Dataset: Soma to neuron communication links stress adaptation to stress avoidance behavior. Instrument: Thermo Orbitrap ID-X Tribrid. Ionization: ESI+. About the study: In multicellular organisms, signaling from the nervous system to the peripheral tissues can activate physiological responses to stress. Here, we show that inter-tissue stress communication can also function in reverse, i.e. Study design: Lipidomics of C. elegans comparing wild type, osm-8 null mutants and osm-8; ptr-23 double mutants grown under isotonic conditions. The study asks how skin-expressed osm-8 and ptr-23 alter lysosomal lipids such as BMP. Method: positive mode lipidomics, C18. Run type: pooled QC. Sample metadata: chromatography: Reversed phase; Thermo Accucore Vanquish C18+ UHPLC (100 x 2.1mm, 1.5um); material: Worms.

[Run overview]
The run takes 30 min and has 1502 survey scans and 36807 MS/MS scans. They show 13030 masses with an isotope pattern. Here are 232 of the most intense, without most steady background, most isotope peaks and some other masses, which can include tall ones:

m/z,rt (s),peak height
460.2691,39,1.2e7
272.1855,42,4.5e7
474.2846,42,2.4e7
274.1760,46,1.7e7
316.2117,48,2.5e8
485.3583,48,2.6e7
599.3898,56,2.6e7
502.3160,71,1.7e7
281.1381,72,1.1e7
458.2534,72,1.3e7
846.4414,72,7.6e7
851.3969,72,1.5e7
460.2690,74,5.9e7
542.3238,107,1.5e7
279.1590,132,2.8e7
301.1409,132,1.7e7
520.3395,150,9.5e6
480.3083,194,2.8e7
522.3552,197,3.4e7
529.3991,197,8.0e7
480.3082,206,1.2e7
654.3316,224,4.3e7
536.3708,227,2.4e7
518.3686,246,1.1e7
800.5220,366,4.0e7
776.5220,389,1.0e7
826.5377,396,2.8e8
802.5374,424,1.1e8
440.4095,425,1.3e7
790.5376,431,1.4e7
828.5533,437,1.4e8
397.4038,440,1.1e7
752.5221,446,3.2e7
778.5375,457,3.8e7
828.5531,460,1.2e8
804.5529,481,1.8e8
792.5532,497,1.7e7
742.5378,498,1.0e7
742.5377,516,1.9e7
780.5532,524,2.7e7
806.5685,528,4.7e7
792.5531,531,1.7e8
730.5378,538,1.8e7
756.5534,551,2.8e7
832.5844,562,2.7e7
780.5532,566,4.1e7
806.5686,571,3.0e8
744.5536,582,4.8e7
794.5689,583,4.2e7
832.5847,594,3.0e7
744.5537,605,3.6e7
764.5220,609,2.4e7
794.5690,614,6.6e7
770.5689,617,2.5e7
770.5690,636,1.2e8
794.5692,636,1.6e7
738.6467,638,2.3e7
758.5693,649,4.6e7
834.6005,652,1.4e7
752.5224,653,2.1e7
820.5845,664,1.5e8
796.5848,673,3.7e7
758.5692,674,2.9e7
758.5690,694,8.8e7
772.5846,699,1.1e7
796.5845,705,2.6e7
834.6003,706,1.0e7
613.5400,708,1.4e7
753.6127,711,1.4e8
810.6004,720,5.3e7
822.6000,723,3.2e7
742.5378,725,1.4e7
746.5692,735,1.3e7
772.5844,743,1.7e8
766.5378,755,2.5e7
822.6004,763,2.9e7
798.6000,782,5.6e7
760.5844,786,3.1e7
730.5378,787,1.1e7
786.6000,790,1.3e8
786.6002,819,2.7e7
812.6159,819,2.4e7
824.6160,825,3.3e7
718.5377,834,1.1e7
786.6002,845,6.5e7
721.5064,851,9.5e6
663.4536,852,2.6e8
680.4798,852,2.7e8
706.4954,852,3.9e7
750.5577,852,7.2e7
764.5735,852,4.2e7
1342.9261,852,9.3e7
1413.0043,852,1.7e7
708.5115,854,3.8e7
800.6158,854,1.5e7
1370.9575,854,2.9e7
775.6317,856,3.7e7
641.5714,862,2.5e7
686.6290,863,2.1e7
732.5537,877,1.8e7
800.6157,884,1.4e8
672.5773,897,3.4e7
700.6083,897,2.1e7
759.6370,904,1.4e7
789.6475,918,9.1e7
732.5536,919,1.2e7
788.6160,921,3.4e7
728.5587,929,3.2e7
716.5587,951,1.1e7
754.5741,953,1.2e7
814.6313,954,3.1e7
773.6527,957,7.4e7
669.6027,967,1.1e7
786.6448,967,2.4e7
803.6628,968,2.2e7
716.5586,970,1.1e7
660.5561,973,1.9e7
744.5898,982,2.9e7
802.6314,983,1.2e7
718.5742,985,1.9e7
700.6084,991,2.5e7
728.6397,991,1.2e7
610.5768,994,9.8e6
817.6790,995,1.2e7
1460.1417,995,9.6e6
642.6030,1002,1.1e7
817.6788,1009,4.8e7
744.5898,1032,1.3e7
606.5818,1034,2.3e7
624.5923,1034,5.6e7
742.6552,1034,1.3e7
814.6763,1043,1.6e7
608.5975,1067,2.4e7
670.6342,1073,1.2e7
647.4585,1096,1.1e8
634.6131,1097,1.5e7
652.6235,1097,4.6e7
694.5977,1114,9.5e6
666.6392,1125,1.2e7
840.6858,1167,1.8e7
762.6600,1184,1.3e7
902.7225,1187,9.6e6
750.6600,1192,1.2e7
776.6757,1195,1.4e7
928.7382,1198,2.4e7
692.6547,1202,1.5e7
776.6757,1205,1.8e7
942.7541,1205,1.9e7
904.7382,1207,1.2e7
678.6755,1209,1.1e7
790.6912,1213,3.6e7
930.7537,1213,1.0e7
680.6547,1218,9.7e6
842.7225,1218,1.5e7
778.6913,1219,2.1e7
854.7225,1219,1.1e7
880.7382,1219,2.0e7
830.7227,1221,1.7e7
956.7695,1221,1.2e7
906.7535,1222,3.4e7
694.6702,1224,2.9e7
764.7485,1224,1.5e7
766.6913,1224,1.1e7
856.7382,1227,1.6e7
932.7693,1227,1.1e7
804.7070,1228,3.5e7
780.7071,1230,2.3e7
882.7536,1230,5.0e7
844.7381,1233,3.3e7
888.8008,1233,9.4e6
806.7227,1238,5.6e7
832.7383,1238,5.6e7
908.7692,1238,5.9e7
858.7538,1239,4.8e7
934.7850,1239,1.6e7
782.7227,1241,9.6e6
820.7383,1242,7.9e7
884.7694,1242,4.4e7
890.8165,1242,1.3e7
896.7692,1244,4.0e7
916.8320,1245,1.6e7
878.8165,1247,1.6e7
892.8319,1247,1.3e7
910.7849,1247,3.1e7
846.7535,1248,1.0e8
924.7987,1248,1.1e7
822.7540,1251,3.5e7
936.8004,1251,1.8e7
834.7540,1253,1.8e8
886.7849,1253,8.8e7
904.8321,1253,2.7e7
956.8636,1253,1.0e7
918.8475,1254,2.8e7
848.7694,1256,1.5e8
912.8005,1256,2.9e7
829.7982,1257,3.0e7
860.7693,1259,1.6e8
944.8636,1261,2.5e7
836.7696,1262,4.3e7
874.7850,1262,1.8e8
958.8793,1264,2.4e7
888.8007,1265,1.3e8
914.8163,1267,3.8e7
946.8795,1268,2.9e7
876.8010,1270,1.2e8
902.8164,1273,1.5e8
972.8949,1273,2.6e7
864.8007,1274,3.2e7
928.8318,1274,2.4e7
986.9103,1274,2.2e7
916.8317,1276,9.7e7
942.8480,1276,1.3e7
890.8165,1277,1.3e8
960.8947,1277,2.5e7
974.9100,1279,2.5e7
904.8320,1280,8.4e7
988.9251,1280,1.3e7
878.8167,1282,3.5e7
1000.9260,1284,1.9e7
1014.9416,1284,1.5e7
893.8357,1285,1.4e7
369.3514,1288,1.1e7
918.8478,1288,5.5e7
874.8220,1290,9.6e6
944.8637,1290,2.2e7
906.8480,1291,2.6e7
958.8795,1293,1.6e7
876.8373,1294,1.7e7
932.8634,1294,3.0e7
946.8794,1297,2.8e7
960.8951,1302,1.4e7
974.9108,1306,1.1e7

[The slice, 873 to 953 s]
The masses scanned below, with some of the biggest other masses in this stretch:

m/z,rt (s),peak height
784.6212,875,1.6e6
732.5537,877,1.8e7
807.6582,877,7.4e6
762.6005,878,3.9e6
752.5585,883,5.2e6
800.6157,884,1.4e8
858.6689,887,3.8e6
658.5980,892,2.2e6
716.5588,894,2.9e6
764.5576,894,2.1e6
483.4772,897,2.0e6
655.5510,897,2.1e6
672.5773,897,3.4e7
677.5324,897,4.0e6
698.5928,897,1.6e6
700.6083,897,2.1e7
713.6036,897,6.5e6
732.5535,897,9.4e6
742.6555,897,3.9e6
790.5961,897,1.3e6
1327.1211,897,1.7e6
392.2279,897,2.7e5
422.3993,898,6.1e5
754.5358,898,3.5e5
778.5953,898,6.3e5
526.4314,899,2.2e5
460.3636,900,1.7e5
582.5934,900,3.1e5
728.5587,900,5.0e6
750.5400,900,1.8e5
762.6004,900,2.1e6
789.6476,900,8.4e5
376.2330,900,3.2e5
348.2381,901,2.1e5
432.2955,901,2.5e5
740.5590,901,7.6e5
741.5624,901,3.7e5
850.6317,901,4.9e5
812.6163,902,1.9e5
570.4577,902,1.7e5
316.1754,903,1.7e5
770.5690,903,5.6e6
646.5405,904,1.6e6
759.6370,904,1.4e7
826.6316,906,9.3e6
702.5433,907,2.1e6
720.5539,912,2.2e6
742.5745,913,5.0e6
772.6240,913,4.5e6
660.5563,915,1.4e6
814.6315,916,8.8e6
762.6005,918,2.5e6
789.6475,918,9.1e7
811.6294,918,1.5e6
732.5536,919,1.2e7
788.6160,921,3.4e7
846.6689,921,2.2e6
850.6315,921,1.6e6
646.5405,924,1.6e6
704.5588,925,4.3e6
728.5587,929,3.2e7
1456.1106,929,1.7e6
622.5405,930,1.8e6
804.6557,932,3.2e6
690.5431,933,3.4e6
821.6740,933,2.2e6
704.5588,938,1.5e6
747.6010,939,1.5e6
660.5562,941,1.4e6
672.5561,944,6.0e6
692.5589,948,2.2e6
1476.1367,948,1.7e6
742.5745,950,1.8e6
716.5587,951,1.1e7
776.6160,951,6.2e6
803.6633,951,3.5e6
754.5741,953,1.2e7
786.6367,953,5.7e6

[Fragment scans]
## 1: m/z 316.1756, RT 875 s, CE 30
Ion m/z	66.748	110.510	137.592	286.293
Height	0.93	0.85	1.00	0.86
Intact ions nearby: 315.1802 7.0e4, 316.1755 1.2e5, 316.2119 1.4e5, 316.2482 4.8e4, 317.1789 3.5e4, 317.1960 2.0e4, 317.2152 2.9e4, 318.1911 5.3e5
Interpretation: Best ion formula, uncertain: C15H26NO6+. This scan alone may not settle the call. Much of the strong signal is not assigned to this ion. The spectrum may be mixed.

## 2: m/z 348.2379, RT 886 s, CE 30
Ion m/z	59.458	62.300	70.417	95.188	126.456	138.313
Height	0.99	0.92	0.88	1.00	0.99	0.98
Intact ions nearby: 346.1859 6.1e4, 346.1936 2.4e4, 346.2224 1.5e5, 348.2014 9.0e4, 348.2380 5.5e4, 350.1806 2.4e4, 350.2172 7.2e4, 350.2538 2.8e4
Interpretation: Best ion formula, uncertain: C17H34NO6+. This ion alone may not settle the call. Much of the strong signal is not assigned to this ion. The spectrum may be mixed.

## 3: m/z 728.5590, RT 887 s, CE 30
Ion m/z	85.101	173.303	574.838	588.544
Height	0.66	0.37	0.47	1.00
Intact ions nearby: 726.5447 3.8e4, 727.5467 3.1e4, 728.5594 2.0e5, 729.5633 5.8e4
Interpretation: Best ion formula, uncertain: C41H79NO7P+.

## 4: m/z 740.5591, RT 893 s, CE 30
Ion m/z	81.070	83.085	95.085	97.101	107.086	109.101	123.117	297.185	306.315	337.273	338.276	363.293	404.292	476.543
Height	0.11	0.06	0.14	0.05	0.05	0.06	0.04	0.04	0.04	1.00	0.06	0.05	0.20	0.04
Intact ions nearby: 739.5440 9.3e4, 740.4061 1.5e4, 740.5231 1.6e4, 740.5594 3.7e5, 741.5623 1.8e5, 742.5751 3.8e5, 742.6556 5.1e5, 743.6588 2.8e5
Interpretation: Ion formula C42H79NO7P+; adduct and structure open. Class: Glycerophospholipids.
Fragment ions: 81.070 C6H9+; 83.085 C6H11+; 95.085 C7H11+; 97.101 C7H13+; 107.086 C8H11+; 109.101 C8H13+; 123.117 C9H15+; 306.315 C21H40N+; 337.273 C21H37O3+; 404.292 C21H43NO4P+

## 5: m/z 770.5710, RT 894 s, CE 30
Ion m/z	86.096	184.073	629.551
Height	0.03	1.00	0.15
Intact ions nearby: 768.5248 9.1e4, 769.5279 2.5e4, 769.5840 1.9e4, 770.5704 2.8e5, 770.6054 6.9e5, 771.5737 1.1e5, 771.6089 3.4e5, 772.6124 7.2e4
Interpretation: Ion formula C43H81NO8P+; adduct and structure open. Class: Glycerophospholipids.
Fragment ions: 184.073 C5H15NO4P+

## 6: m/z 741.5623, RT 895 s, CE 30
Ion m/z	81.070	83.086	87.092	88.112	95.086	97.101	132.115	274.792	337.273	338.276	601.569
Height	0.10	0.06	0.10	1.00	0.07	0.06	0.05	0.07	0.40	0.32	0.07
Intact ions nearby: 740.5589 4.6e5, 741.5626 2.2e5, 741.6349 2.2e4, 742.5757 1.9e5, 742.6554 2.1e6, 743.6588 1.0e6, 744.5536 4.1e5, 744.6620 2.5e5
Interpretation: Ion formula C42H79NO7P+; adduct and structure open. Class: Glycerophospholipids. The selected precursor is its M+1 isotope peak.

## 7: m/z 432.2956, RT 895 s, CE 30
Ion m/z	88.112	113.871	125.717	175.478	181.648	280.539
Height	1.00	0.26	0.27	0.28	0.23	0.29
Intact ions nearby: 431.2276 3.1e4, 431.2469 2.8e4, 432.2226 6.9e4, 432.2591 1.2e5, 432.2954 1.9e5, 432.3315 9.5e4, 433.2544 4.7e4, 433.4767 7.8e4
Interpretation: Best ion formula, uncertain: C22H42NO7+. This scan alone may not settle the call. Much of the strong signal is not assigned to this ion. The spectrum may be mixed.

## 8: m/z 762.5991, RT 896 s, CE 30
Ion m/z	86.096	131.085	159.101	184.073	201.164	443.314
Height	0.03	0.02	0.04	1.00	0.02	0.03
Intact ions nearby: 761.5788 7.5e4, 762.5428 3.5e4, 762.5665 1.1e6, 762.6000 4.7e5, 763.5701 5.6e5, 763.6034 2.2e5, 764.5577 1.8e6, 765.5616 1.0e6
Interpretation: Ion C42H85NO8P+, likely [M+H]+ of C42H84NO8P; structure open. Class: Glycerophospholipids.
Fragment ions: 184.073 C5H15NO4P+

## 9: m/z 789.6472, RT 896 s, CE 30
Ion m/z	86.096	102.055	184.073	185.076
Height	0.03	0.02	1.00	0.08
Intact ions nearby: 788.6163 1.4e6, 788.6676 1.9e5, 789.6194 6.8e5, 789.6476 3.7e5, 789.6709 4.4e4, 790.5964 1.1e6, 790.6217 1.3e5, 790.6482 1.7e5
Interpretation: Best ion formula, uncertain: C44H90N2O7P+. The spectrum may be mixed.
Fragment ions: 184.073 C5H15NO4P+

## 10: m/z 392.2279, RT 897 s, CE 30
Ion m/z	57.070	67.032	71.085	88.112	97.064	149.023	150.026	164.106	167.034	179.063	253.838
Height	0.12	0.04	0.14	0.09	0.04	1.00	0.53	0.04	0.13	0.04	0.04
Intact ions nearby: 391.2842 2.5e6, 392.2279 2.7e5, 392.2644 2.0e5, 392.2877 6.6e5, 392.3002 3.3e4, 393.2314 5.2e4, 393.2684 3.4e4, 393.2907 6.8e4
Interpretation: Best ion formula, uncertain: C18H34NO8+. This spectrum alone may not be enough to confirm it. The spectrum may be mixed.
Fragment ions: 57.070 C4H9+; 71.085 C5H11+; 97.064 C6H9O+; 149.023 C8H5O3+; 164.106 C10H14NO+; 167.034 C8H7O4+

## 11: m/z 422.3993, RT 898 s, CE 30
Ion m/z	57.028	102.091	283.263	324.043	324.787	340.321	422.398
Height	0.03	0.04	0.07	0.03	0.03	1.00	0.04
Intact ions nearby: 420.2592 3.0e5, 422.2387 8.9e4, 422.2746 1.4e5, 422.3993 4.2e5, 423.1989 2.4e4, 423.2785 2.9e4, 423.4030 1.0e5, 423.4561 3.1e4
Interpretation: Ion formula C27H52NO2+; adduct and structure open.
Fragment ions: 283.263 C18H35O2+ (loss of C9H17N); 340.321 C21H42NO2+ (loss of C6H10); 422.398 precursor

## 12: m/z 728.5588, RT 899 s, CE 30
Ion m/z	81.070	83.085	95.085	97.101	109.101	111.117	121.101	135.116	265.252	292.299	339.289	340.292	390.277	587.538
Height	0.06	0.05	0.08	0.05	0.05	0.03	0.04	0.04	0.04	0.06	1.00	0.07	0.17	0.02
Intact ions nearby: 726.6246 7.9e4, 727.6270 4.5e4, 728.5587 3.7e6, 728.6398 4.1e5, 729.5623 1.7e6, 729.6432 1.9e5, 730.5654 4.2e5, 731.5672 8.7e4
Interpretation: Ion C41H79NO7P+, likely [M+H]+ of C41H78NO7P; structure open. Class: Glycerophospholipids.
Fragment ions: 81.070 C6H9+; 83.085 C6H11+; 95.085 C7H11+; 97.101 C7H13+; 109.101 C8H13+; 121.101 C9H13+; 135.116 C10H15+; 292.299 C20H38N+; 339.289 C21H39O3+; 390.277 C20H41NO4P+

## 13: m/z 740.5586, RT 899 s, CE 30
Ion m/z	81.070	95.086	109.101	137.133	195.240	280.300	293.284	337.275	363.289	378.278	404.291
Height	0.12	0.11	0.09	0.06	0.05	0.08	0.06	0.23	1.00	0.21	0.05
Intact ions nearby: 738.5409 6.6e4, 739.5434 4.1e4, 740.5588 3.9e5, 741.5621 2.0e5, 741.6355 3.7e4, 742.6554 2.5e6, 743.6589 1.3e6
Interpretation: Ion formula C42H79NO7P+; adduct and structure open. Class: Glycerophospholipids.
Fragment ions: 81.070 C6H9+; 95.086 C7H11+; 109.101 C8H13+; 137.133 C10H17+; 280.300 C19H38N+; 363.289 C23H39O3+; 378.278 C26H36NO+; 404.291 C21H43NO4P+

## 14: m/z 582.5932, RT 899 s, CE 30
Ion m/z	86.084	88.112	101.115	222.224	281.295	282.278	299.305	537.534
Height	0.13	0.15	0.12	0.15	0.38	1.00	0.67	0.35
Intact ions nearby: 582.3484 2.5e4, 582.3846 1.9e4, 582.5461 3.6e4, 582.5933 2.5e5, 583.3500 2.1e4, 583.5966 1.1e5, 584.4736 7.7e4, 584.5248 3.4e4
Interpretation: Tentatively N-[2-(hexadecanoylamino)ethyl]octadecanamide, CCCCCCCCCCCCCCCCCC(=O)NCCNC(=O)CCCCCCCCCCCCCCC or a related isomer (C36H72N2O2, [M+NH4]+).
Fragment ions: 88.112 C5H14N+; 281.295 C18H37N2+; 282.278 C18H36NO+; 299.305 C18H39N2O+; 537.534 C34H69N2O2+ (loss of C2H7N)

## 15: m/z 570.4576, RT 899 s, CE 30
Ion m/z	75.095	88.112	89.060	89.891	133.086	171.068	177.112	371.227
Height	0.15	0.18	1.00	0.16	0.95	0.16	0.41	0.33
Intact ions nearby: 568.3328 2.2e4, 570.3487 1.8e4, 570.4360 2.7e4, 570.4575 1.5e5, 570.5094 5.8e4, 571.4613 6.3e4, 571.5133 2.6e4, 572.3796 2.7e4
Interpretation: Ion C29H64NO9+, likely [M+NH4]+ of C29H60O9; structure open. Class: Organooxygen compounds.
Fragment ions: 89.060 C4H9O2+; 133.086 C6H13O3+; 177.112 C8H17O4+; 371.227 C16H35O9+ (loss of C13H29N)
Structure candidates for C29H60O9 [M+NH4]+, most likely first: 0.26 CCCCCCCCCCCC(C)OCCOCCOCCOCCOCCOCCOCCOCCO; 0.14 CCCCCCCCCCCCCOCCOCCOCCOCCOCCOCCOCCOCCO; 0.04 CCCCCCCCCCC(CC)OCCOCCOCCOCCOCCOCCOCCOCCO (in silico); 0.03 CCCCCCC(CCCCCC)OCCOCCOCCOCCOCCOCCOCCOCCO (in silico); 0.53 not listed

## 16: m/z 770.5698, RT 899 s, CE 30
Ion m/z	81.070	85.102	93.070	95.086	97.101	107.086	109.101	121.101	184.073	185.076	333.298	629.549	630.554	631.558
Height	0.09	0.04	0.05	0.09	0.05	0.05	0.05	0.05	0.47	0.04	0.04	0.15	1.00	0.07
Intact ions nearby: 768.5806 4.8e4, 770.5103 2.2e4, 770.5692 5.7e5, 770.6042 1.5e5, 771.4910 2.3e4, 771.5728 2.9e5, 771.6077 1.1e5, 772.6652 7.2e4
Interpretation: Ion formula C43H81NO8P+; adduct and structure open.

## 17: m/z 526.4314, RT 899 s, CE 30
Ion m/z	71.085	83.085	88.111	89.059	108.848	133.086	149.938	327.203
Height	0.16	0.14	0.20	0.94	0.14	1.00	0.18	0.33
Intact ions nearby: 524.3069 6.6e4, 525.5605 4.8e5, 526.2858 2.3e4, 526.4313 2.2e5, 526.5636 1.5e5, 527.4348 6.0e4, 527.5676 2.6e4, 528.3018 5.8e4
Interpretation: Ion formula C27H60NO8+; adduct and structure open. Class: Organooxygen compounds.
Fragment ions: 71.085 C5H11+; 83.085 C6H11+

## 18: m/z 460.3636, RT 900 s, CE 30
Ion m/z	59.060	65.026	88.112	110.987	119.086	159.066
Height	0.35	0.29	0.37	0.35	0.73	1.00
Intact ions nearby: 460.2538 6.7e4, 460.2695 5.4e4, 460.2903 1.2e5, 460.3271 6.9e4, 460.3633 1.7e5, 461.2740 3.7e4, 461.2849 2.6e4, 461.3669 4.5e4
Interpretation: Ion formula C25H50NO6+; adduct and structure open. Class: Glycerolipids.
Fragment ions: 119.086 C9H11+; 159.066 C7H11O4+

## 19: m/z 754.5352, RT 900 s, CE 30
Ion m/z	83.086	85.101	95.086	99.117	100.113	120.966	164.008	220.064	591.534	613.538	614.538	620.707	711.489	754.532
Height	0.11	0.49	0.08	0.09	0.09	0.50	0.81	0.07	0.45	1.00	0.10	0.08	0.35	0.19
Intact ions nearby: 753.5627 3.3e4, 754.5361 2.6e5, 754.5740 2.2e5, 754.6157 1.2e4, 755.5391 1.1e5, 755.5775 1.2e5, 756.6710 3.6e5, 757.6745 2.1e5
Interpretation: Best ion formula, uncertain: C40H78NNaO8P+. Class: Glycerophospholipids.
Fragment ions: 83.086 C6H11+; 85.101 C6H13+; 95.086 C7H11+; 99.117 C7H15+; 100.113 C6H14N+; 164.008 C2H8NNaO4P+; 591.534 C38H71O4+ (loss of C2H7NNaO4P); 754.532 precursor

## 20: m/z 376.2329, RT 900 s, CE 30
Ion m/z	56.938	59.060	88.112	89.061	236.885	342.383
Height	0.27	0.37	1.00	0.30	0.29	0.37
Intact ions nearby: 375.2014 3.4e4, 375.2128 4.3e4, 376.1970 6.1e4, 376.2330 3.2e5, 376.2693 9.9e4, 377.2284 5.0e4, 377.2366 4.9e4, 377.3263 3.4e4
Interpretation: Best ion formula, uncertain: C18H34NO7+. This ion alone may not settle the call. Much of the strong signal is not assigned to this ion.

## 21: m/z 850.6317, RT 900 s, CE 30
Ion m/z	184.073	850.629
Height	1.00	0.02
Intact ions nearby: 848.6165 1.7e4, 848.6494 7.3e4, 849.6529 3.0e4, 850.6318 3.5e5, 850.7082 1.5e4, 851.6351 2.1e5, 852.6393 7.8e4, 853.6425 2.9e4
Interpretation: Ion C49H89NO8P+, likely [M+H]+ of C49H88NO8P; structure open. Class: Glycerophospholipids.
Fragment ions: 184.073 C5H15NO4P+; 850.629 precursor

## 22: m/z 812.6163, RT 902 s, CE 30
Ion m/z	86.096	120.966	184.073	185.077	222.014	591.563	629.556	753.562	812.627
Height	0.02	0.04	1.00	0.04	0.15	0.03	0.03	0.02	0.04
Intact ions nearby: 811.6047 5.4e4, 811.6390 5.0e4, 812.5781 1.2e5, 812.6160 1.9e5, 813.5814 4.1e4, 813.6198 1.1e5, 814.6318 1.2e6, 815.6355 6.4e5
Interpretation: phosphatidylcholine; PC 38:3; C46H86NO8P; [M+H]+. Only the total of carbons and double bonds is known.
Fragment ions: 184.073 C5H15NO4P+

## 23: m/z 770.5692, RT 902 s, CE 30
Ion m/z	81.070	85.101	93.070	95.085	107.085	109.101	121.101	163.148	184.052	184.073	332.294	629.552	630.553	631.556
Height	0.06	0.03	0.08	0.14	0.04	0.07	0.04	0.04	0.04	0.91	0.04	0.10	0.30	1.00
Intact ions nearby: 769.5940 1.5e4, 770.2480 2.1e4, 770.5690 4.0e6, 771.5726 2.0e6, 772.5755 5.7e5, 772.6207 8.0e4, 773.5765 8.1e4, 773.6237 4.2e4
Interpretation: Ion formula C43H81NO8P+; adduct and structure open. Class: Glycerophospholipids.
Fragment ions: 81.070 C6H9+; 93.070 C7H9+; 95.085 C7H11+; 107.085 C8H11+; 109.101 C8H13+; 184.073 C5H15NO4P+

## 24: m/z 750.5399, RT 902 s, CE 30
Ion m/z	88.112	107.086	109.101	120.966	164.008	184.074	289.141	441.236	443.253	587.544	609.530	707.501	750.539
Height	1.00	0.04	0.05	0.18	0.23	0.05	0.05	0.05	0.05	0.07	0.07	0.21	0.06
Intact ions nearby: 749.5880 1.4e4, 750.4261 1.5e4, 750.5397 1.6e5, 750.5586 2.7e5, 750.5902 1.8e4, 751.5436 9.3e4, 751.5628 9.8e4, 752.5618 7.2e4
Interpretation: Appears at about the same time as scan 12, and together they fit one molecule, C41H78NO7P, as [M+H]+ there and [M+Na]+ here. Likely the lipid PE O-36:3 (C41H78NO7P, [M+Na]+). The spectrum may be mixed.
Fragment ions: 88.112 C5H14N+; 109.101 C8H13+; 164.008 C2H8NNaO4P+; 441.236 C21H39NaO6P+; 443.253 C21H41NaO6P+; 750.539 precursor

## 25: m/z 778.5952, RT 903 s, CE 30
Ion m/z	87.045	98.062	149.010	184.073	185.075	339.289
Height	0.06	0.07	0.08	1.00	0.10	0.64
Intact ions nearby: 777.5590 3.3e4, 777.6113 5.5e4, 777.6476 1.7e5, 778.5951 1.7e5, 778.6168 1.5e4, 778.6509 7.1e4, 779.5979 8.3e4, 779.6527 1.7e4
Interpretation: Ion C42H85NO9P+, likely [M+H]+ of C42H84NO9P; structure open. Class: Glycerophospholipids.
Fragment ions: 87.045 C4H7O2+; 184.073 C5H15NO4P+; 339.289 C21H39O3+

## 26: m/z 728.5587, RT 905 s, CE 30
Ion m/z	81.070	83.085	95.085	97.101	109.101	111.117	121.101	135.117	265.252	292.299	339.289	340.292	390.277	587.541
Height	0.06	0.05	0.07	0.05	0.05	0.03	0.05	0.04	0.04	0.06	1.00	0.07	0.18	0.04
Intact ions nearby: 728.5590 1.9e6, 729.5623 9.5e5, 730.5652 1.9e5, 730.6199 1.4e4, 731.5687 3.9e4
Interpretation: Elutes with scan 24, and together they fit one molecule, C41H78NO7P, as [M+Na]+ there and [M+H]+ here. That would make the ion C41H79NO7P+.
Fragment ions: 81.070 C6H9+; 83.085 C6H11+; 95.085 C7H11+; 97.101 C7H13+; 109.101 C8H13+; 121.101 C9H13+; 135.117 C10H15+; 292.299 C20H38N+; 339.289 C21H39O3+; 390.277 C20H41NO4P+

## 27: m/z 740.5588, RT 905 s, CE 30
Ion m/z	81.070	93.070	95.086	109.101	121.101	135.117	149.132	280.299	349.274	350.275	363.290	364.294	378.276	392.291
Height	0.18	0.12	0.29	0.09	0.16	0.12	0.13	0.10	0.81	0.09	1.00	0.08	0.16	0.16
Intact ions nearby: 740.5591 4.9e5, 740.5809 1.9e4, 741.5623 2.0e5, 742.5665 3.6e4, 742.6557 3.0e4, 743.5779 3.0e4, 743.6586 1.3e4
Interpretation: Ion formula C42H79NO7P+; adduct and structure open. Class: Glycerophospholipids.
Fragment ions: 81.070 C6H9+; 93.070 C7H9+; 95.086 C7H11+; 109.101 C8H13+; 121.101 C9H13+; 135.117 C10H15+; 149.132 C11H17+; 280.299 C19H38N+; 349.274 C22H37O3+; 378.276 C19H41NO4P+; 392.291 C20H43NO4P+

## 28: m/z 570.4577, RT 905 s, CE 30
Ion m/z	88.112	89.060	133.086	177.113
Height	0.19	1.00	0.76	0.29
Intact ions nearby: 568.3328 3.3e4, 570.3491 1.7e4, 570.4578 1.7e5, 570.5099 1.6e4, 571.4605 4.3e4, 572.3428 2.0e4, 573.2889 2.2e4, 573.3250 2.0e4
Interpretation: Ion C29H64NO9+, likely [M+NH4]+ of C29H60O9; structure open. Class: Organooxygen compounds.
Fragment ions: 89.060 C4H9O2+; 133.086 C6H13O3+; 177.113 C8H17O4+
Structure candidates for C29H60O9 [M+NH4]+, most likely first: 0.26 CCCCCCCCCCCC(C)OCCOCCOCCOCCOCCOCCOCCOCCO; 0.14 CCCCCCCCCCCCCOCCOCCOCCOCCOCCOCCOCCOCCO; 0.04 CCCCCCCCCCC(CC)OCCOCCOCCOCCOCCOCCOCCOCCO (in silico); 0.03 CCCCCCC(CCCCCC)OCCOCCOCCOCCOCCOCCOCCOCCO (in silico); 0.53 not listed

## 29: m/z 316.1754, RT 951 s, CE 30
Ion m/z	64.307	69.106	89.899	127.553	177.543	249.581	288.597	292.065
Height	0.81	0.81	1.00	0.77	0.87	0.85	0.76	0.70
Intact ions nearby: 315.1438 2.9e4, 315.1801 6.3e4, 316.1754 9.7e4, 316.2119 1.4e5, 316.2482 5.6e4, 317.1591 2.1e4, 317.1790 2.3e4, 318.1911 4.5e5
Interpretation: Best ion formula, uncertain: C15H26NO6+. This ion alone may not settle the call. Much of the strong signal is not assigned to this ion. The spectrum may be mixed.

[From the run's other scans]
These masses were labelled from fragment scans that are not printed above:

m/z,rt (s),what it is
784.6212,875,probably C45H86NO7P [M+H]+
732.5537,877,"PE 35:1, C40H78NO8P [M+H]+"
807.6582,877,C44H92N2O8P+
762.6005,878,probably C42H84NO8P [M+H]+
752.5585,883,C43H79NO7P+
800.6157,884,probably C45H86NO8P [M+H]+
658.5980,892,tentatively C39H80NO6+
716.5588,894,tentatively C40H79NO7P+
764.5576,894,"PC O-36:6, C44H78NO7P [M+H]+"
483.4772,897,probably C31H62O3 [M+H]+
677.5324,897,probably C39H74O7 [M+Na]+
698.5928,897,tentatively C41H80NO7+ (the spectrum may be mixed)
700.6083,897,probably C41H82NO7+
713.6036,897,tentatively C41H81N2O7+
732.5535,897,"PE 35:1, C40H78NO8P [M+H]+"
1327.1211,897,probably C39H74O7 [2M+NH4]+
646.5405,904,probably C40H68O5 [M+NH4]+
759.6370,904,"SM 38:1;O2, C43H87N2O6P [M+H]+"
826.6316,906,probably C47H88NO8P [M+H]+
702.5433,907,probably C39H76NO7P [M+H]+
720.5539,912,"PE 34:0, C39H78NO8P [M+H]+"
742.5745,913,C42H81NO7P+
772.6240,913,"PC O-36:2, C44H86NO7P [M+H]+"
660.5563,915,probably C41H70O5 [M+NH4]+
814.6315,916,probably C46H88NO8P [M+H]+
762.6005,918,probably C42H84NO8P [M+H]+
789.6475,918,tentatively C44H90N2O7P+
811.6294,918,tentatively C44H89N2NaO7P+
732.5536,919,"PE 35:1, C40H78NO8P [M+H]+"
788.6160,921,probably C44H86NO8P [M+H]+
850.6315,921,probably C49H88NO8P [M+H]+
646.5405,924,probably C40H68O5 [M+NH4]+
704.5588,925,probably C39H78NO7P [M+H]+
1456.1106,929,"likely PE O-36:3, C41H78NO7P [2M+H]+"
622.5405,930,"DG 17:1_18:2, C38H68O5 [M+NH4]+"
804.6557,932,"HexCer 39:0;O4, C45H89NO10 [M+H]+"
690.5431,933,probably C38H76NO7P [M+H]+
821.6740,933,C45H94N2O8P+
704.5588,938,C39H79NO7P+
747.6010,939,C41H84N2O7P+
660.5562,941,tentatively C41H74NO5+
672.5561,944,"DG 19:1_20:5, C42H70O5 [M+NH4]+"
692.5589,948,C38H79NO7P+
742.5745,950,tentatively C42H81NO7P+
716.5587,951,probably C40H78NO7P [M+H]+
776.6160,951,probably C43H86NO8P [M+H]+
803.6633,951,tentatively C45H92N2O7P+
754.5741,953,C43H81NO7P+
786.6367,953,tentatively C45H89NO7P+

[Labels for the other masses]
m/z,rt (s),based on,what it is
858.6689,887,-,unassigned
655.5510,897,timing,probably [M+H]+ of the molecule that gives 677.5324 (C39H74O7)
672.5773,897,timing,probably [M+NH4]+ of the molecule that gives 677.5324 (C39H74O7)
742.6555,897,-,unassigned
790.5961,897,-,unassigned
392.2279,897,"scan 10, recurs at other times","tentatively C18H34NO8+ (the spectrum may be mixed) (perhaps background, or a peak's tail)"
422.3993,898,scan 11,C27H52NO2+
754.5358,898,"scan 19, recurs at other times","tentatively C40H78NNaO8P+ (perhaps background, or a peak's tail)"
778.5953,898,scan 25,probably C42H84NO9P [M+H]+
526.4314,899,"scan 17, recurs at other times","C27H60NO8+ (perhaps background, or a peak's tail)"
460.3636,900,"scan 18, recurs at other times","C25H50NO6+ (perhaps background, or a peak's tail)"
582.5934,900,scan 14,"tentatively N-[2-(hexadecanoylamino)ethyl]octadecanamide or an isomer, C36H72N2O2 [M+NH4]+, usually a lab contaminant"
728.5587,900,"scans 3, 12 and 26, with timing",probably [M+H]+ of the molecule that gives 750.5400 (likely PE O-36:3)
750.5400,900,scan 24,"likely PE O-36:3, C41H78NO7P [M+Na]+ (the spectrum may be mixed)"
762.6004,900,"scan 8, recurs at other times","probably C42H84NO8P [M+H]+ (perhaps background, or a peak's tail)"
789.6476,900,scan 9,tentatively C44H90N2O7P+ (the spectrum may be mixed)
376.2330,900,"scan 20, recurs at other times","tentatively C18H34NO7+ (the spectrum may be mixed) (perhaps background, or a peak's tail)"
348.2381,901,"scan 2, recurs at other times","tentatively C17H34NO6+ (the spectrum may be mixed) (perhaps background, or a peak's tail)"
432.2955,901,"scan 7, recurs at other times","tentatively C22H42NO7+ (the spectrum may be mixed) (perhaps background, or a peak's tail)"
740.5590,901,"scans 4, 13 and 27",C42H79NO7P+
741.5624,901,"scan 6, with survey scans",probably an isotope peak of 740.5590
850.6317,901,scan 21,probably C49H88NO8P [M+H]+
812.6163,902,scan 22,"PC 38:3, C46H86NO8P [M+H]+"
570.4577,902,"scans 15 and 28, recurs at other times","probably C29H60O9 [M+NH4]+ (perhaps background, or a peak's tail)"
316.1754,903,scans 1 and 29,tentatively C15H26NO6+ (the spectrum may be mixed)
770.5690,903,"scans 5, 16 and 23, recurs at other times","C43H81NO8P+ (perhaps background, or a peak's tail)"
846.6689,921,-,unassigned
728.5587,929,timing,probably [M+H]+ of the molecule that gives 1456.1106 (likely PE O-36:3)
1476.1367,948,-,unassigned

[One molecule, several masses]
- At 897 s, 3 masses probably come from one molecule, C39H74O7: 677.5324 [M+Na]+, 655.5510 [M+H]+ and 672.5773 [M+NH4]+.
- At 900 s, 2 masses probably come from one molecule, likely PE O-36:3 (C41H78NO7P): 750.5400 [M+Na]+ and 728.5587 [M+H]+.
- At 929 s, 2 masses probably come from one molecule, likely PE O-36:3 (C41H78NO7P): 1456.1106 [2M+H]+ and 728.5587 [M+H]+.